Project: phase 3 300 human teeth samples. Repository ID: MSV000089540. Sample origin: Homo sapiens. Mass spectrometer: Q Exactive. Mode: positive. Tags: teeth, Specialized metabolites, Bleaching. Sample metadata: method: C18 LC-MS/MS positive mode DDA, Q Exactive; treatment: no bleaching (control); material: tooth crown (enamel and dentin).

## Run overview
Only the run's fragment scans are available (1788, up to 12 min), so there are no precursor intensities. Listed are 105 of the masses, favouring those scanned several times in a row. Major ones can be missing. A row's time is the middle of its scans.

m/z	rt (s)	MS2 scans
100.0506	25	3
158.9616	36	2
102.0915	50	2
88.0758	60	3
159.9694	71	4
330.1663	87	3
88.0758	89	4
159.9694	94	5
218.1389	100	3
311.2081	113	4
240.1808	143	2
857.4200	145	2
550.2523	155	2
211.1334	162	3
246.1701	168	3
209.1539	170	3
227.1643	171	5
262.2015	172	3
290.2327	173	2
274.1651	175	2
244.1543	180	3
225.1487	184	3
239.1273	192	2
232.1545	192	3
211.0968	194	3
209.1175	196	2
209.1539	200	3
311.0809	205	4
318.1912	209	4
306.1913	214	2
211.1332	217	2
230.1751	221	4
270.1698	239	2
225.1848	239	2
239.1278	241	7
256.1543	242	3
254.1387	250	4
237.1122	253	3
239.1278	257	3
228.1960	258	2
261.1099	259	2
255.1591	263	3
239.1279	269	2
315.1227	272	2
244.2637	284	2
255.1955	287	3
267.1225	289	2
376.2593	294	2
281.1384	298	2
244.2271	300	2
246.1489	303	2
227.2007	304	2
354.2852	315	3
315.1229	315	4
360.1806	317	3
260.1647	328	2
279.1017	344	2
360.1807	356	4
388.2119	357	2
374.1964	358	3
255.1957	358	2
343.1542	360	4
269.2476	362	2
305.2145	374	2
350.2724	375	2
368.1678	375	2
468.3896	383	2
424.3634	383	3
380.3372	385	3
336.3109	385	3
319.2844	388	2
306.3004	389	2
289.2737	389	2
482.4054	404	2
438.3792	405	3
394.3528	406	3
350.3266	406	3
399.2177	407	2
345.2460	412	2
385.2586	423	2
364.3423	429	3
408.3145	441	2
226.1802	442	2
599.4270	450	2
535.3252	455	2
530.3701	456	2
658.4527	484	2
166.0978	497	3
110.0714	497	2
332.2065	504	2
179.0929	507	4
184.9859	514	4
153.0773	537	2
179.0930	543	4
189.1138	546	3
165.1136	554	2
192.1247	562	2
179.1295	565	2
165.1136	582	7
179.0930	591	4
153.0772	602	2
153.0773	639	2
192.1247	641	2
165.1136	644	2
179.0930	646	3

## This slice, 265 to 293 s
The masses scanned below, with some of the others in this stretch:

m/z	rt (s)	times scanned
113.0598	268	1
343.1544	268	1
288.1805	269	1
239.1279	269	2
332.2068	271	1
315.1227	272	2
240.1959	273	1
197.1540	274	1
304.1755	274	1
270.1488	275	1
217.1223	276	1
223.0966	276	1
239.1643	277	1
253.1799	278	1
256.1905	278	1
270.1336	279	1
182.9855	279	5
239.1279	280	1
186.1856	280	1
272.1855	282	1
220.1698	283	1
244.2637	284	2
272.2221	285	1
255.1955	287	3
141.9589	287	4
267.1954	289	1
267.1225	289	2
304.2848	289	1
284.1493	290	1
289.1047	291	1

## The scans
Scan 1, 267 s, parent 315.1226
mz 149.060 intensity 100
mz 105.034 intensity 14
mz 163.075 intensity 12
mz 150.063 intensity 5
[M+H]+ of C18H18O5, probably Diethylene glycol dibenzoate, O=C(OCCOCCOC(=O)c1ccccc1)c1ccccc1. Estimated probability 0.83.
Possible structures for C18H18O5 [M+H]+ (probability):
- Diethylene glycol dibenzoate, O=C(OCCOCCOC(=O)c1ccccc1)c1ccccc1: 0.83
- not listed: 0.17
Peaks:
- 163.075 C10H11O2+
- 149.060 C9H9O2+
- 105.034 C7H5O+ benzoyl

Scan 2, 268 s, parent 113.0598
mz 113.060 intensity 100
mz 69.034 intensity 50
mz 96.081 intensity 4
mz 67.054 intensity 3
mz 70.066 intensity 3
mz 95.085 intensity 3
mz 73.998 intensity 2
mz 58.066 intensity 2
Composition C6H9O2+; not identified further. Estimated probability 1.00.
Possible structures for C6H10O3 [M+H-H2O]+ (probability):
- (Hydroxyethyl)methacrylate, C=C(C)C(=O)OCCO: 0.38
- not listed: 0.62
Peaks:
- 113.060 C6H9O2+ precursor
- 69.034 C4H5O+ (loss of C2H4O)
- 67.054 C5H7+ (loss of CH2O2)

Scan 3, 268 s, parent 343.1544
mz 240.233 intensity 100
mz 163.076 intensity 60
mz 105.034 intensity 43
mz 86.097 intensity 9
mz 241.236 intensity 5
Composition C20H23O5+; not identified further. This ion alone may not settle the call. Estimated probability 0.98.
Peaks:
- 163.076 C10H11O2+
- 105.034 C7H5O+

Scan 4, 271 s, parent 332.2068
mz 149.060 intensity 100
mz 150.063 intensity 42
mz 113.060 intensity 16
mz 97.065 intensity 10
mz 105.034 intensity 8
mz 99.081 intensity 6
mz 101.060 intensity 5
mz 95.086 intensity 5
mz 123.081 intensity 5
Ion C16H30NO6+, likely [M+NH4]+ of C16H26O6; structure open. A better scan would help confirm this. Estimated probability 0.82.
Peaks:
- 149.060 C9H9O2+
- 123.081 C8H11O+
- 113.060 C6H9O2+
- 105.034 C7H5O+
- 101.060 C5H9O2+
- 99.081 C6H11O+
- 97.065 C6H9O+
- 95.086 C7H11+

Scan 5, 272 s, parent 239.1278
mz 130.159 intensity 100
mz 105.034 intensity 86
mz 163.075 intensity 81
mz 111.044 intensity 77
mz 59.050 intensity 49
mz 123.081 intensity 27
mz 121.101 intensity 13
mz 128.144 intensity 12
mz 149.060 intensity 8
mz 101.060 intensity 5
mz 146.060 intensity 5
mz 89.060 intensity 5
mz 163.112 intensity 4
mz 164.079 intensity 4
Ion C13H19O4+, likely [M+H]+ of C13H18O4; structure open. Estimated probability 0.84. Class: Benzene and substituted derivatives.
Peaks:
- 163.112 C11H15O+ (loss of C2H4O3)
- 163.075 C10H11O2+ (loss of C3H8O2)
- 149.060 C9H9O2+ (loss of C4H10O2)
- 123.081 C8H11O+
- 121.101 C9H13+
- 111.044 C6H7O2+
- 105.034 C7H5O+
- 101.060 C5H9O2+
- 89.060 C4H9O2+
- 59.050 C3H7O+

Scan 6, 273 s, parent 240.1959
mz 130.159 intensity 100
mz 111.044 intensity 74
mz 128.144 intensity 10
Ion C14H26NO2+, likely [M+H]+ of C14H25NO2; structure open. Estimated probability 0.91.
Possible structures for C14H25NO2 [M+H]+ (probability):
- [5-[(octylamino)methyl]furan-2-yl]methanol, CCCCCCCCNCc1ccc(CO)o1: 0.45
- [5-[(dibutylamino)methyl]furan-2-yl]methanol, CCCCN(CCCC)Cc1ccc(CO)o1: 0.24
- [5-[[bis(2-methylpropyl)amino]methyl]furan-2-yl]methanol, CC(C)CN(Cc1ccc(CO)o1)CC(C)C: 0.04
- not listed: 0.27
Peaks:
- 130.159 C8H20N+
- 128.144 C8H18N+
- 111.044 C6H7O2+

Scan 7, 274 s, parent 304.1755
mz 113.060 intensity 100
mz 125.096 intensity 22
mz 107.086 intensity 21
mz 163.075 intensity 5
[M+NH4]+ of C14H22O6; best candidate, uncertain: C=C(C)C(=O)OCCOCCOCCOC(=O)C(=C)C. Estimated probability 0.60.
Possible structures for C14H22O6 [M+NH4]+ (probability):
- C=C(C)C(=O)OCCOCCOCCOC(=O)C(=C)C: 0.60
- C=C(C)C(=O)OC(C)OC(C)OC(C)OC(=O)C(=C)C: 0.04
- not listed: 0.36
Peaks:
- 163.075 C10H11O2+
- 125.096 C8H13O+
- 113.060 C6H9O2+
- 107.086 C8H11+

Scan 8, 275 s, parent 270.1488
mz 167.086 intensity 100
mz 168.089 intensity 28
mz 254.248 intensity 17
Composition C17H20NO2+; not identified further. Estimated probability 0.94.
Possible structures for C17H16O2 [M+NH4]+ (probability):
- benzhydryl 2-methylprop-2-enoate, C=C(C)C(=O)OC(c1ccccc1)c1ccccc1: 0.18
- benzhydryl cyclopropanecarboxylate, O=C(OC(c1ccccc1)c1ccccc1)C1CC1: 0.05
- (4-phenylphenyl)methyl 2-methylprop-2-enoate, C=C(C)C(=O)OCc1ccc(-c2ccccc2)cc1: 0.05
- benzhydryl (Z)-but-2-enoate, CC=CC(=O)OC(c1ccccc1)c1ccccc1: 0.05
- (4-phenylphenyl)methyl but-2-enoate, CC=CC(=O)OCc1ccc(-c2ccccc2)cc1: 0.04
- not listed: 0.63
Peaks:
- 167.086 C13H11+

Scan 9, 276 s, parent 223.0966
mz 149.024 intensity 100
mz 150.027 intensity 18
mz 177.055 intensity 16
[M+H]+ of C12H14O4, probably Diethyl phthalate, CCOC(=O)c1ccccc1C(=O)OCC. Estimated probability 0.86.
Possible structures for C12H14O4 [M+H]+ (probability):
- Diethyl phthalate, CCOC(=O)c1ccccc1C(=O)OCC: 0.86
- not listed: 0.14
Peaks:
- 177.055 C10H9O3+ (loss of C2H6O)
- 149.024 C8H5O3+ (loss of C4H10O)

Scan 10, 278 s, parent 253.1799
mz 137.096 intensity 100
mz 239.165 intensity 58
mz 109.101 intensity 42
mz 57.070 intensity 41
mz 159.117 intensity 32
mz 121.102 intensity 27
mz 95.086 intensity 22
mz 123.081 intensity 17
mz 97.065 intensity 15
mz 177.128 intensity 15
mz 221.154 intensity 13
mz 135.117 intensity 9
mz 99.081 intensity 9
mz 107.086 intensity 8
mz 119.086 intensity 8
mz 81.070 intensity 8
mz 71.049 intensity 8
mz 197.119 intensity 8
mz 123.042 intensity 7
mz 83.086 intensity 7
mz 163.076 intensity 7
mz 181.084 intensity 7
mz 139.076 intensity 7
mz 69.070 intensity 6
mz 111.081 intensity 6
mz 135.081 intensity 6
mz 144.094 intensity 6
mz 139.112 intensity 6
Ion C15H25O3+, likely [M+H]+ of C15H24O3; structure open. Estimated probability 0.84.
Peaks:
- 239.165 C14H23O3+ (loss of CH2)
- 221.154 C14H21O2+ (loss of CH4O)
- 197.119 C11H17O3+ (loss of C4H8)
- 177.128 C12H17O+ (loss of C3H8O2)
- 159.117 C12H15+
- 139.112 C9H15O+
- 139.076 C8H11O2+
- 137.096 C9H13O+
- 135.117 C10H15+
- 135.081 C9H11O+
- 123.081 C8H11O+
- 121.102 C9H13+
- 119.086 C9H11+
- 111.081 C7H11O+
- 109.101 C8H13+
- 107.086 C8H11+
- 99.081 C6H11O+
- 97.065 C6H9O+
- 95.086 C7H11+
- 83.086 C6H11+
- 81.070 C6H9+
- 71.049 C4H7O+
- 69.070 C5H9+
- 57.070 C4H9+

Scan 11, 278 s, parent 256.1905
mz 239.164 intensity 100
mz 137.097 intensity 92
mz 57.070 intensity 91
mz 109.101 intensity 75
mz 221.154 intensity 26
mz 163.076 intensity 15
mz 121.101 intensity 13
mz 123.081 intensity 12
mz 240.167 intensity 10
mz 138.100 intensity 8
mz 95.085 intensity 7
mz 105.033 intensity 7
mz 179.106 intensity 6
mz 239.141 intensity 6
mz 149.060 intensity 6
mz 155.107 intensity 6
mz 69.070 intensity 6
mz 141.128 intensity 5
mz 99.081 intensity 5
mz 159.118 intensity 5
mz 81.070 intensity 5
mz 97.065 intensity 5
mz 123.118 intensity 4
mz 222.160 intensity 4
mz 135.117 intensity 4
Composition C14H26NO3+; not identified further. Estimated probability 1.00.
Peaks:
- 239.164 C14H23O3+ (loss of NH3)
- 221.154 C14H21O2+ (loss of H2O + NH3)
- 179.106 C11H15O2+
- 159.118 C12H15+
- 155.107 C9H15O2+
- 141.128 C9H17O+
- 137.097 C9H13O+
- 135.117 C10H15+
- 123.118 C9H15+
- 123.081 C8H11O+
- 121.101 C9H13+
- 109.101 C8H13+
- 105.033 C7H5O+
- 99.081 C6H11O+
- 97.065 C6H9O+
- 95.085 C7H11+
- 81.070 C6H9+
- 69.070 C5H9+
- 57.070 C4H9+

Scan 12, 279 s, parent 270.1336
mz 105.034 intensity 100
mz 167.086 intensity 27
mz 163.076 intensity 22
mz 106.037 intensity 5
Ion C13H20NO5+, likely [M+NH4]+ of C13H16O5; structure open. Estimated probability 0.95. Class: Benzene and substituted derivatives.
Peaks:
- 163.076 C10H11O2+
- 105.034 C7H5O+

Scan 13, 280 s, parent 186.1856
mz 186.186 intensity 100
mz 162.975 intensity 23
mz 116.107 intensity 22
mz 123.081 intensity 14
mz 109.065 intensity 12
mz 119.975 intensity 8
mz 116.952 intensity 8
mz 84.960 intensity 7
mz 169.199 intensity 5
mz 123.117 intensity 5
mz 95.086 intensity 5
Tentative composition C11H24NO+.

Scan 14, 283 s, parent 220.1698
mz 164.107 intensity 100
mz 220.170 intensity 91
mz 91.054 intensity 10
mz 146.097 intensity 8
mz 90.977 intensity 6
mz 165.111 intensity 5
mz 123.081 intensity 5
Ion C14H22NO+, likely [M+H]+ of C14H21NO; structure open. Estimated probability 0.81.
Peaks:
- 220.170 C14H22NO+ precursor
- 164.107 C10H14NO+ (loss of C4H8)
- 146.097 C10H12N+ (loss of C4H10O)
- 123.081 C8H11O+ (loss of C6H11N)
- 91.054 C7H7+

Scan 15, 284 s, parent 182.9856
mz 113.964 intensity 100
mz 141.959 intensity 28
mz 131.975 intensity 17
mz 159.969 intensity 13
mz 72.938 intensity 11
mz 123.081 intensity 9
Likely inorganic or metal-containing ion. Estimated probability 0.80.

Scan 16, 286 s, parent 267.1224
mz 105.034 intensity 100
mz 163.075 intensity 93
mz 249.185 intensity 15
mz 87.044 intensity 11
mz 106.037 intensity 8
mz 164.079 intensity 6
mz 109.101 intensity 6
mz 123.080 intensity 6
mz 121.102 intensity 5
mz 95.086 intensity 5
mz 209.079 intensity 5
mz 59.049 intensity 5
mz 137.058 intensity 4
Ranked ion formulas (unconfirmed): C14H19O5+ 0.71. The first would be C14H18O5 as [M+H]+. Assuming C14H19O5+: peaks explained: 163.075 C10H11O2+, 123.080 C8H11O+, 121.102 C9H13+, 109.101 C8H13+, 105.034 C7H5O+, 95.086 C7H11+, 87.044 C4H7O2+, 59.049 C3H7O+.

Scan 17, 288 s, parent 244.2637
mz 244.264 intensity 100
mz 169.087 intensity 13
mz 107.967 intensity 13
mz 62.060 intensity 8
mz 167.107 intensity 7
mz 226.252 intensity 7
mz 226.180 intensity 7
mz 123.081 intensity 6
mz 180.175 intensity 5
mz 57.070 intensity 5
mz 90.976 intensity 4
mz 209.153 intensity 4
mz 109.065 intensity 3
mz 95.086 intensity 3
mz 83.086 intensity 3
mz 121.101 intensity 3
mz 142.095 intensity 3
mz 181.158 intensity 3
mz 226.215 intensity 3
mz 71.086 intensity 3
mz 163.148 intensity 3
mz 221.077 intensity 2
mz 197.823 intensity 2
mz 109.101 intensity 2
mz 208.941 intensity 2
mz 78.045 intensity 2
Ion C15H34NO+, likely [M+H]+ of C15H33NO; structure open.

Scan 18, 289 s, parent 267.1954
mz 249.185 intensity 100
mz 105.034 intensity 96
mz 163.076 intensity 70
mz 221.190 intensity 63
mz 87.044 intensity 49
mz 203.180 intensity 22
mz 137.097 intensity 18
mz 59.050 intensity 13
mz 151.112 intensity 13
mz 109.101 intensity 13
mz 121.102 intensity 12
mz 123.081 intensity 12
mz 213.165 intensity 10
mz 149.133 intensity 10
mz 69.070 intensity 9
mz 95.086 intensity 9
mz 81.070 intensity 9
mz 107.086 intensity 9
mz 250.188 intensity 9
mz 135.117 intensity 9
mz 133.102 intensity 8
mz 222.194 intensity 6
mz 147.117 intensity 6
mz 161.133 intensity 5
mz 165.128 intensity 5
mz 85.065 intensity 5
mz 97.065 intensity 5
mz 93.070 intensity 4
Composition C16H27O3+; not identified further. Estimated probability 1.00.
Peaks:
- 249.185 C16H25O2+ (loss of H2O)
- 221.190 C15H25O+ (loss of CH2O2)
- 213.165 C16H21+ (loss of 3 H2O)
- 203.180 C15H23+ (loss of CH2O2 + H2O)
- 165.128 C11H17O+
- 161.133 C12H17+
- 151.112 C10H15O+
- 149.133 C11H17+
- 147.117 C11H15+
- 137.097 C9H13O+
- 135.117 C10H15+
- 133.102 C10H13+
- 123.081 C8H11O+
- 121.102 C9H13+
- 109.101 C8H13+
- 107.086 C8H11+
- 105.034 C7H5O+
- 97.065 C6H9O+
- 95.086 C7H11+
- 93.070 C7H9+
- 87.044 C4H7O2+
- 85.065 C5H9O+
- 81.070 C6H9+
- 69.070 C5H9+
- 59.050 C3H7O+

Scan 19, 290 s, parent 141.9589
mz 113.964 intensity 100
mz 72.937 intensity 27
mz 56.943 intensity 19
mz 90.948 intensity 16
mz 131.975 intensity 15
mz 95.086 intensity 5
Likely inorganic or metal-containing ion. Estimated probability 0.80.

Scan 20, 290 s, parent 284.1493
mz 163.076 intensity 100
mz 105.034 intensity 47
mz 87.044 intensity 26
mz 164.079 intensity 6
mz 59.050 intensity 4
Tentative composition C14H22NO5+. The call may need more than this one scan. Estimated probability 0.77.
Possible structures for C14H22NO5 [M]+ (probability):
- COc1cc(C(=O)OCC[N+](C)(C)C)cc(OC)c1O (in silico): 0.15
- not listed: 0.85
Peaks:
- 163.076 C10H11O2+
- 105.034 C7H5O+
- 87.044 C4H7O2+
- 59.050 C3H7O+

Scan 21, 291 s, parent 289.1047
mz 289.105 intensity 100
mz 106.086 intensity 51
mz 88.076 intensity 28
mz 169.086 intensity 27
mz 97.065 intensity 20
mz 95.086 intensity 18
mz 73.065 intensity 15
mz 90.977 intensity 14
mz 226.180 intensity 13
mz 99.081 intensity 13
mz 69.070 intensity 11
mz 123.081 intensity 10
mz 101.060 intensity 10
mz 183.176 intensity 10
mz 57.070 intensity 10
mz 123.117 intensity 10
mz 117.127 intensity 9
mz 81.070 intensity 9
By mass alone: 123.117 C9H15+, 123.081 C8H11O+, 117.127 C7H17O+, 106.086 C4H12NO2+, 101.060 C5H9O2+, 95.086 C7H11+, 88.076 C4H10NO+, 81.070 C6H9+, 73.065 C4H9O+, 69.070 C5H9+, 57.070 C4H9+. Ranked ion formulas (unconfirmed): C11H17N2O7+ 0.16.

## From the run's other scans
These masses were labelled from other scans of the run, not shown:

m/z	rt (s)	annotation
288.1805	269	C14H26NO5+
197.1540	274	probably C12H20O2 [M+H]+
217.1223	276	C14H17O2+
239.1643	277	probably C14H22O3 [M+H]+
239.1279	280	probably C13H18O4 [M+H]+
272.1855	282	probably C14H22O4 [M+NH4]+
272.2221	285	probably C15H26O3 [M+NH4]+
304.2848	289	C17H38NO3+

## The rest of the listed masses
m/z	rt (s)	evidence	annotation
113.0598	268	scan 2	C6H9O2+
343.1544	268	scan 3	probably C20H23O5+
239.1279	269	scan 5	probably C13H18O4 [M+H]+
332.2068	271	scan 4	probably C16H26O6 [M+NH4]+
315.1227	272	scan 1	likely Diethylene glycol dibenzoate, C18H18O5 [M+H]+, usually a lab contaminant
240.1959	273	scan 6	probably C14H25NO2 [M+H]+
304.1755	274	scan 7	tentatively C=C(C)C(=O)OCCOCCOCCOC(=O)C(=C)C, C14H22O6 [M+NH4]+, usually a lab contaminant
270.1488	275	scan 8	C17H20NO2+
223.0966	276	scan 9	likely Diethyl phthalate, C12H14O4 [M+H]+, usually a lab contaminant
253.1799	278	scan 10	probably C15H24O3 [M+H]+
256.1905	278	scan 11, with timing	probably [M+NH4]+ of the molecule that gives 239.1643 (C14H22O3)
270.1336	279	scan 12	probably C13H16O5 [M+NH4]+
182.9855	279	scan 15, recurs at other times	probably an inorganic or metal-containing ion (perhaps background, or a peak's tail)
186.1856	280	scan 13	tentatively C11H24NO+
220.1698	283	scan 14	probably C14H21NO [M+H]+
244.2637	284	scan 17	probably C15H33NO [M+H]+
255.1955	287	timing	probably [M+H]+ of the molecule that gives 272.2221 (C15H26O3)
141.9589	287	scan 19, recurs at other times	probably an inorganic or metal-containing ion (perhaps background, or a peak's tail)
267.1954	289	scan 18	C16H27O3+
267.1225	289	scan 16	unknown
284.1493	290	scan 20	tentatively C14H22NO5+
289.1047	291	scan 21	unknown

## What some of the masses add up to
- At 277 s, 2 masses probably come from one molecule, C14H22O3: 239.1643 [M+H]+ and 256.1905 [M+NH4]+.
- At 285 s, 2 masses probably come from one molecule, C15H26O3: 272.2221 [M+NH4]+ and 255.1955 [M+H]+.